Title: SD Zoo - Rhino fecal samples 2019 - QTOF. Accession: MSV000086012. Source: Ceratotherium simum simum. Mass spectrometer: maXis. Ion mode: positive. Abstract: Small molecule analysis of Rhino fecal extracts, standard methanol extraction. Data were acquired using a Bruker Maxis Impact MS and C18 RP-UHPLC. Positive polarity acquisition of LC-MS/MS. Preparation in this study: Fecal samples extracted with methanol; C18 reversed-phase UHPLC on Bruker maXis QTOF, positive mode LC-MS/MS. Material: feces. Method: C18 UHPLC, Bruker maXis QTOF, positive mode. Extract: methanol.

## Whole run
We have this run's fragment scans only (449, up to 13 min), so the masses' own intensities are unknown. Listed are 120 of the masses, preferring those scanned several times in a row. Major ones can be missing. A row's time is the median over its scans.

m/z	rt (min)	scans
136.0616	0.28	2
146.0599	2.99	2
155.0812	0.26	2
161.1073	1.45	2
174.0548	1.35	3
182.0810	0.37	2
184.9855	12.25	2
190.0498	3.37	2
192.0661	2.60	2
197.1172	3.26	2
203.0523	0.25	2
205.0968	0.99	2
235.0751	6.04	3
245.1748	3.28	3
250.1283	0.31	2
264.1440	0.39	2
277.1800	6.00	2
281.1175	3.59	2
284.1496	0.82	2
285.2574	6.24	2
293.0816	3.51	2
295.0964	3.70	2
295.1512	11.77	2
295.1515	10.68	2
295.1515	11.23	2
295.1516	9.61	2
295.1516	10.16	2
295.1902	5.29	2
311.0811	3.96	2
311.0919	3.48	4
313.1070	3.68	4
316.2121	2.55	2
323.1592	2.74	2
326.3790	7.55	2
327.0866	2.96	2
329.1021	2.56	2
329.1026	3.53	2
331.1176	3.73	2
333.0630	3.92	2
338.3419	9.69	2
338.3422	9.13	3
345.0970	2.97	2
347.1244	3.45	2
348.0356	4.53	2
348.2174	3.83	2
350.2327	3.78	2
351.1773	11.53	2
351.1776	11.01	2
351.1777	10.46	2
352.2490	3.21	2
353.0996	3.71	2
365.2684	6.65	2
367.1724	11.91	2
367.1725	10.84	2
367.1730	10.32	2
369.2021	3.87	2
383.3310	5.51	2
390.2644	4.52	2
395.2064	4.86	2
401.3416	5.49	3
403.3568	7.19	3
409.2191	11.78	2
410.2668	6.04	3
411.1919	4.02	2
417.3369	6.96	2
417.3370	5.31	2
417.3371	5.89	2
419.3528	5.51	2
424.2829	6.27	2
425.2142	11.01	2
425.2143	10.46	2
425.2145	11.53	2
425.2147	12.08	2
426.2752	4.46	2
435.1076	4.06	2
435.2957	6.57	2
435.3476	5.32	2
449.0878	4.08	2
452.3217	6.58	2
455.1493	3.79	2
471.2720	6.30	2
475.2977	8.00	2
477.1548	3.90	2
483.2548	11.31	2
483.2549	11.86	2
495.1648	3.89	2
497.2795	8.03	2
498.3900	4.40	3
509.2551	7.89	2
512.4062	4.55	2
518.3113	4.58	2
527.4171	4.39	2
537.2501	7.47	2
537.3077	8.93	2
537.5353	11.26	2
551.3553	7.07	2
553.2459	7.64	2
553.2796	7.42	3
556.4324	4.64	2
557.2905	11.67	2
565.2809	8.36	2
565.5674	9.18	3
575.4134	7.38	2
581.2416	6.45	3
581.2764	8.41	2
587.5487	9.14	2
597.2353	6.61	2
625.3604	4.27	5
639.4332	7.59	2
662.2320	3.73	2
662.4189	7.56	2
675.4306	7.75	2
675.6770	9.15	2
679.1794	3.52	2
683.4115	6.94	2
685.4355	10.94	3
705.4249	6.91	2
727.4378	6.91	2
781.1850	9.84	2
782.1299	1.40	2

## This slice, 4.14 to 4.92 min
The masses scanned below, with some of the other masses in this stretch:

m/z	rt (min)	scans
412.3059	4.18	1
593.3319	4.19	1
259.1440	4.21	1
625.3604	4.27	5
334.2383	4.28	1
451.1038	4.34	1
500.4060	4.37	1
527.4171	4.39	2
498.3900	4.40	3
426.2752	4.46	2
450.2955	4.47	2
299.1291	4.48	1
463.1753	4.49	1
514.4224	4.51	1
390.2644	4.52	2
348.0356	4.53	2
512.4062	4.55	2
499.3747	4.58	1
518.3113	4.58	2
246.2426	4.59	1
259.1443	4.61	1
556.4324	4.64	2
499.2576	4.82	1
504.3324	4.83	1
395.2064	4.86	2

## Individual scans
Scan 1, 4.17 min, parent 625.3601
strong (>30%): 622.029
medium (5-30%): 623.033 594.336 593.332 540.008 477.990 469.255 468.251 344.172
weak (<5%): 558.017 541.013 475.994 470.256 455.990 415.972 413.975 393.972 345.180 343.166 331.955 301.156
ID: Ion formula C34H49N4O7+; adduct and structure open. A better scan would help confirm this. Much of the strong signal is not assigned to this ion.

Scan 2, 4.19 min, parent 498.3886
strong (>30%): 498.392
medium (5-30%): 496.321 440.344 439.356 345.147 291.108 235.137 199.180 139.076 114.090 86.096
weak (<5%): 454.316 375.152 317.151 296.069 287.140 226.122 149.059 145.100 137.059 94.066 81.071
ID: Fragments with one fitting formula: 86.096 C5H12N+. Possible markers: 86.096 (leucine or isoleucine immonium).

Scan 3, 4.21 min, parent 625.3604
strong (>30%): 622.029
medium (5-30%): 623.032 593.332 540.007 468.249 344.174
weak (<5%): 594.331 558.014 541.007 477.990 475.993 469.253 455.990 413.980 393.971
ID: Ion formula C34H49N4O7+; adduct and structure open. A better scan would help confirm this. Much of the strong signal is not assigned to this ion.

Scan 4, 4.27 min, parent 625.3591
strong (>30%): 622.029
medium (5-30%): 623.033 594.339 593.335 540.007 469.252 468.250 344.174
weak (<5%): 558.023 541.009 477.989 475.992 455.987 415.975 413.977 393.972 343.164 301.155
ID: Ion formula C34H49N4O7+; adduct and structure open. A better scan would help confirm this. Much of the strong signal is not assigned to this ion.

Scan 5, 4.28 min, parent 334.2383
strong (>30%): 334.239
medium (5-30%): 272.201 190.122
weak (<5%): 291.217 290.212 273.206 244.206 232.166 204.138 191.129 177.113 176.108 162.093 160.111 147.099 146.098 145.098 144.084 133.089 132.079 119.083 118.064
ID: C20H32NO3+; most likely C20H31NO3 as [M+H]+. No structure assigned. (p = 0.86).
Peak formulas, by exact mass: 334.239: precursor | 290.212: C18H28NO2+ loss of C2H4O | 272.201: C18H26NO+ loss of C2H6O2 | 244.206: C17H26N+ loss of C3H6O3 | 204.138: C13H18NO+ loss of C7H14O2 | 190.122: C12H16NO+ loss of C8H16O2 | 176.108: C11H14NO+ loss of C9H18O2 | 118.064: C8H8N+

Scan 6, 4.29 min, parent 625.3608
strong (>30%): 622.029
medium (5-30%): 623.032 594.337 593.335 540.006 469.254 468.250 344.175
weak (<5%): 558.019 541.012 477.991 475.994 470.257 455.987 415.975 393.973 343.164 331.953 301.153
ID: Ion formula probably C34H49N4O7+. A better scan would help confirm this. Much of the strong signal is not assigned to this ion.

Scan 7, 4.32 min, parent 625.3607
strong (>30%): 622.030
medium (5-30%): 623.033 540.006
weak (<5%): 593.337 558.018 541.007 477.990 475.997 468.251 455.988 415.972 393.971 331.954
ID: Ion formula C34H49N4O7+; adduct and structure open. A better scan would help confirm this. Much of the strong signal is not assigned to this ion.

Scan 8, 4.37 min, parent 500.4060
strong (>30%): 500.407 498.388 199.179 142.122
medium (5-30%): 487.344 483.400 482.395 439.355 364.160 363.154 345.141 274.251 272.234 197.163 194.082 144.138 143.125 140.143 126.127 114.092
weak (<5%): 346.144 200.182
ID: Ion C27H54N3O5+; neutral C27H53N3O5, RDBE 3; structure open.
Peak formulas, by exact mass: 500.407: precursor | 482.395: C27H52N3O4+ loss of H2O | 274.251: C19H32N+ | 272.234: C14H30N3O2+ | 199.179: C11H23N2O+ | 144.138: C8H18NO+ | 142.122: C8H16NO+ | 140.143: C9H18N+ | 126.127: C8H16N+ | 114.092: C6H12NO+

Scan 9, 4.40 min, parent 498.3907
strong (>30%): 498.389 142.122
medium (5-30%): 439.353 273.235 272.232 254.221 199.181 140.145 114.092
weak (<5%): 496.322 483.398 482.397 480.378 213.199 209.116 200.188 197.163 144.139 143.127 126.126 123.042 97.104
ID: Ion formula probably C27H52N3O5+. (p = 0.54).
Peak formulas, by exact mass: 498.389: precursor | 480.378: C27H50N3O4+ loss of H2O | 439.353: C25H47N2O4+ loss of C2H5NO | 272.232: C14H30N3O2+ | 209.116: C12H17O3+ | 199.181: C11H23N2O+ | 142.122: C8H16NO+ | 114.092: C6H12NO+

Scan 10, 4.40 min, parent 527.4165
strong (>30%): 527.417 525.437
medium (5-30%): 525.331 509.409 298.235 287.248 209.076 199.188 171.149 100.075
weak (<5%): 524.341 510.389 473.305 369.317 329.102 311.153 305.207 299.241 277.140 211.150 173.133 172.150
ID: C28H55N4O5+; most likely C28H54N4O5 as [M+H]+. No structure assigned. A better scan would help confirm this. (p = 0.90).
Peak formulas, by exact mass: 527.417: precursor | 510.389: C28H52N3O5+ loss of NH3 | 305.207: C14H29N2O5+ | 287.248: C19H31N2+ | 173.133: C13H17+ | 171.149: C9H19N2O+ | 100.075: C5H10NO+

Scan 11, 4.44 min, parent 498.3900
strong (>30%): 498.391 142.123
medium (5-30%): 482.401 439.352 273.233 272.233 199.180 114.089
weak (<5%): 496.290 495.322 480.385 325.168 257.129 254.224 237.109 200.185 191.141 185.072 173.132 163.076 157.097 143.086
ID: Fragments with one fitting formula: 173.132 C13H17+, 157.097 C7H13N2O2+, 143.086 C11H11+.

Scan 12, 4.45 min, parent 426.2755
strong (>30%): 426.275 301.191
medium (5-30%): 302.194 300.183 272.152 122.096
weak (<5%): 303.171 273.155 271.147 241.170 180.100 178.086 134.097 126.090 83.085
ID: Ion formula probably C25H36N3O3+. (p = 0.69).
Peak formulas, by exact mass: 426.275: precursor | 303.171: C17H23N2O3+ loss of C8H13N | 301.191: C18H25N2O2+ loss of C7H11NO | 300.183: C18H24N2O2+• | 272.152: C16H20N2O2+• | 122.096: C8H12N+

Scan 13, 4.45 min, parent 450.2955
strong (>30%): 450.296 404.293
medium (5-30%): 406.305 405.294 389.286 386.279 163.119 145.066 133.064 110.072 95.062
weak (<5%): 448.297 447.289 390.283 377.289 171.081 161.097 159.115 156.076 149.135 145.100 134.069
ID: Ion formula probably C24H40N3O5+. A better scan would help confirm this.

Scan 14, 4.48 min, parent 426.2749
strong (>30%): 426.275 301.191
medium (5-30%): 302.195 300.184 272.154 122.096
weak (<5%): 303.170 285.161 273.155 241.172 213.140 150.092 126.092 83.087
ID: Ion formula probably C25H36N3O3+. (p = 0.69).
Peak formulas, by exact mass: 426.275: precursor | 303.170: C17H23N2O3+ loss of C8H13N | 301.191: C18H25N2O2+ loss of C7H11NO | 300.184: C18H24N2O2+• | 122.096: C8H12N+

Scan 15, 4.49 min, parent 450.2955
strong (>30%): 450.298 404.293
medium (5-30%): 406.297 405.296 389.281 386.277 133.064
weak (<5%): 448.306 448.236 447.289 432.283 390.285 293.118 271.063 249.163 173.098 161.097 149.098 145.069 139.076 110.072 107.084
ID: Ion formula probably C24H40N3O5+. A better scan would help confirm this.

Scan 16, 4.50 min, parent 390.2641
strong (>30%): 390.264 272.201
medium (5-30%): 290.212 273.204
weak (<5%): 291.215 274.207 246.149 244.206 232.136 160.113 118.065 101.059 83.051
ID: C23H36NO4+; most likely C23H35NO4 as [M+H]+. No structure assigned. (p = 0.80).
Peak formulas, by exact mass: 390.264: precursor | 290.212: C18H28NO2+ loss of C5H8O2 | 272.201: C18H26NO+ loss of C5H10O3 | 244.206: C17H26N+ loss of C6H10O4 | 118.065: C8H8N+ | 101.059: C5H9O2+

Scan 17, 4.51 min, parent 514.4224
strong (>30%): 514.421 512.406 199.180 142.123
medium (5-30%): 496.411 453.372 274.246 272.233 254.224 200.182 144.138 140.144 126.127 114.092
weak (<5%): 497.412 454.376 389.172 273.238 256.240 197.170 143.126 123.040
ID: Ion formula probably C28H56N3O5+. A better scan would help confirm this. (p = 0.74).
Peak formulas, by exact mass: 514.421: precursor | 496.411: C28H54N3O4+ loss of H2O | 272.233: C14H30N3O2+ | 199.180: C11H23N2O+ | 144.138: C8H18NO+ | 142.123: C8H16NO+ | 126.127: C8H16N+

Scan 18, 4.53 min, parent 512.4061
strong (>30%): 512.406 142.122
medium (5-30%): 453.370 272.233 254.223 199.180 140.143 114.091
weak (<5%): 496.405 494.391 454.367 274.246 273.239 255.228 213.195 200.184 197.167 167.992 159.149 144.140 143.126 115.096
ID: Ranked ion formulas (unconfirmed): C28H54N3O5+ 0.37. Fragments with one fitting formula: 140.143 C9H18N+, 114.091 C6H12NO+.

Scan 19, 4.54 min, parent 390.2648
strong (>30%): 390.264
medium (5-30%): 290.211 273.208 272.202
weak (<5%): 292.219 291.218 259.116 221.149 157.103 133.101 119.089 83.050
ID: C23H36NO4+; most likely C23H35NO4 as [M+H]+. No structure assigned. (p = 0.79).
Peak formulas, by exact mass: 390.264: precursor | 290.211: C18H28NO2+ loss of C5H8O2 | 272.202: C18H26NO+ loss of C5H10O3 | 133.101: C10H13+

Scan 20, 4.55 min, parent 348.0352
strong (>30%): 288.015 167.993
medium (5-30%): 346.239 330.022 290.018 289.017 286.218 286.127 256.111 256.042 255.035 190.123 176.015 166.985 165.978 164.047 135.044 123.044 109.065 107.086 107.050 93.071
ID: C16H14NO4S2+; most likely C16H13NO4S2 as [M+H]+. No structure assigned. (p = 0.85). Likely class: Benzothiazoles.
Peak formulas, by exact mass: 288.015: C14H10NO2S2+ loss of C2H4O2 | 256.042: C14H10NO2S+ loss of C2H4O2S | 255.035: C14H9NO2S+• | 167.993: C7H6NS2+ loss of C9H8O4 | 166.985: C7H5NS2+• | 165.978: C7H4NS2+ loss of C9H10O4 | 164.047: C9H8O3+• | 135.044: C8H7O2+ | 123.044: C7H7O2+ | 109.065: C7H9O+

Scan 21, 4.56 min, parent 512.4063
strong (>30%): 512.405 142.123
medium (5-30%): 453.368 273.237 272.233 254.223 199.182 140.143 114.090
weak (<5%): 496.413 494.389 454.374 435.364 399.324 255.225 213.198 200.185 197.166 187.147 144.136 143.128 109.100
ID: Fragments with one fitting formula: 142.123 C8H16NO+, 140.143 C9H18N+.

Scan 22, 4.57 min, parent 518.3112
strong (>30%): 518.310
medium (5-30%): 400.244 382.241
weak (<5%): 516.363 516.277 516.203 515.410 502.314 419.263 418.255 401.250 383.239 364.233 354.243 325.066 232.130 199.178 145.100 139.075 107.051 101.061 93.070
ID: Fragments with one fitting formula: 145.100 C11H13+, 93.070 C7H9+.

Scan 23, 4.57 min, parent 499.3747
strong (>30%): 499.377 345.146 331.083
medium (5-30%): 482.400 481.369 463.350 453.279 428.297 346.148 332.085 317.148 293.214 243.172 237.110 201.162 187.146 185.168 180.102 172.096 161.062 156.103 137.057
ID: Ion formula C27H51N2O6+; adduct and structure open. A better scan would help confirm this. Much of the strong signal is not assigned to this ion.

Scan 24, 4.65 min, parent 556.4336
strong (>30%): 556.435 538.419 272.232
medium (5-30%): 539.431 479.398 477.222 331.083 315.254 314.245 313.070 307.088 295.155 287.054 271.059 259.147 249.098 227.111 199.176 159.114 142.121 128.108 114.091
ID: C30H58N3O6+; most likely C30H57N3O6 as [M+H]+. No structure assigned. A better scan would help confirm this. (p = 0.77).
Peak formulas, by exact mass: 556.435: precursor | 539.431: C30H57N3O5+• | 538.419: C30H56N3O5+ loss of H2O | 479.398: C29H53NO4+• | 315.254: C18H35O4+ | 295.155: C16H23O5+ | 272.232: C14H30N3O2+ | 259.147: C20H19+ | 114.091: C6H12NO+

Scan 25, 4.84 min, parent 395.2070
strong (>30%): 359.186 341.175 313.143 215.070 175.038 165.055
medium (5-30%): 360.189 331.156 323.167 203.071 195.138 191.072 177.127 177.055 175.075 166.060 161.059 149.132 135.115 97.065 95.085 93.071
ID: C21H31O7+; most likely C21H30O7 as [M+H]+. No structure assigned. (p = 0.83).
Peak formulas, by exact mass: 359.186: C21H27O5+ loss of 2 H2O | 341.175: C21H25O4+ loss of 3 H2O | 313.143: C19H21O4+ | 215.070: C13H11O3+ | 203.071: C12H11O3+ loss of C9H20O4 | 195.138: C12H19O2+ | 177.127: C12H17O+ | 175.075: C11H11O2+ | 175.038: C10H7O3+ | 165.055: C9H9O3+ | 161.059: C10H9O2+ | 149.132: C11H17+ | 97.065: C6H9O+ | 95.085: C7H11+

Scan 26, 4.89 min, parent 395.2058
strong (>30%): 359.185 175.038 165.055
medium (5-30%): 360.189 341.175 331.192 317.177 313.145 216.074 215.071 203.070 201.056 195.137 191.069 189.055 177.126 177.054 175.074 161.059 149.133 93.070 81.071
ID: C21H31O7+; most likely C21H30O7 as [M+H]+. No structure assigned. (p = 0.84).
Peak formulas, by exact mass: 359.185: C21H27O5+ loss of 2 H2O | 341.175: C21H25O4+ loss of 3 H2O | 331.192: C20H27O4+ loss of CH2O2 + H2O | 215.071: C13H11O3+ | 203.070: C12H11O3+ loss of C9H20O4 | 195.137: C12H19O2+ | 189.055: C11H9O3+ | 177.054: C10H9O3+ | 175.038: C10H7O3+ | 165.055: C9H9O3+ | 161.059: C10H9O2+ | 93.070: C7H9+ | 81.071: C6H9+

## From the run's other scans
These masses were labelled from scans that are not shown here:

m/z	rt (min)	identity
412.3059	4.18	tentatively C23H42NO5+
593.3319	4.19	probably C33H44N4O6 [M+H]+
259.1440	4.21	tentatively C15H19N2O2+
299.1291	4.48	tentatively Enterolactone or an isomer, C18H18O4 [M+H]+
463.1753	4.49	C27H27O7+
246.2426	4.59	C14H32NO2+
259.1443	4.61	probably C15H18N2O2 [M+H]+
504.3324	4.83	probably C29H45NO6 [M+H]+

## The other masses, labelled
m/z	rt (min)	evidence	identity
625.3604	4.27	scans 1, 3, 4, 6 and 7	probably C34H49N4O7+ (the spectrum may be mixed)
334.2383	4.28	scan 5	probably C20H31NO3 [M+H]+
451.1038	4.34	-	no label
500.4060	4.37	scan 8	C27H54N3O5+
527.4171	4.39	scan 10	probably C28H54N4O5 [M+H]+
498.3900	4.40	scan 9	tentatively C27H52N3O5+
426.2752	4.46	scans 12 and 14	tentatively C25H36N3O3+
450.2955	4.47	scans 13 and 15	tentatively C24H40N3O5+
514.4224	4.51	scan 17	tentatively C28H56N3O5+
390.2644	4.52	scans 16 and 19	probably C23H35NO4 [M+H]+
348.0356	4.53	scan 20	probably C16H13NO4S2 [M+H]+
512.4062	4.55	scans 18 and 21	no label
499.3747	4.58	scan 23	probably C27H51N2O6+ (the spectrum may be mixed)
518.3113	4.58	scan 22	no label
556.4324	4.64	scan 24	probably C30H57N3O6 [M+H]+
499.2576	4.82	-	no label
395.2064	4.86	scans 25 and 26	probably C21H30O7 [M+H]+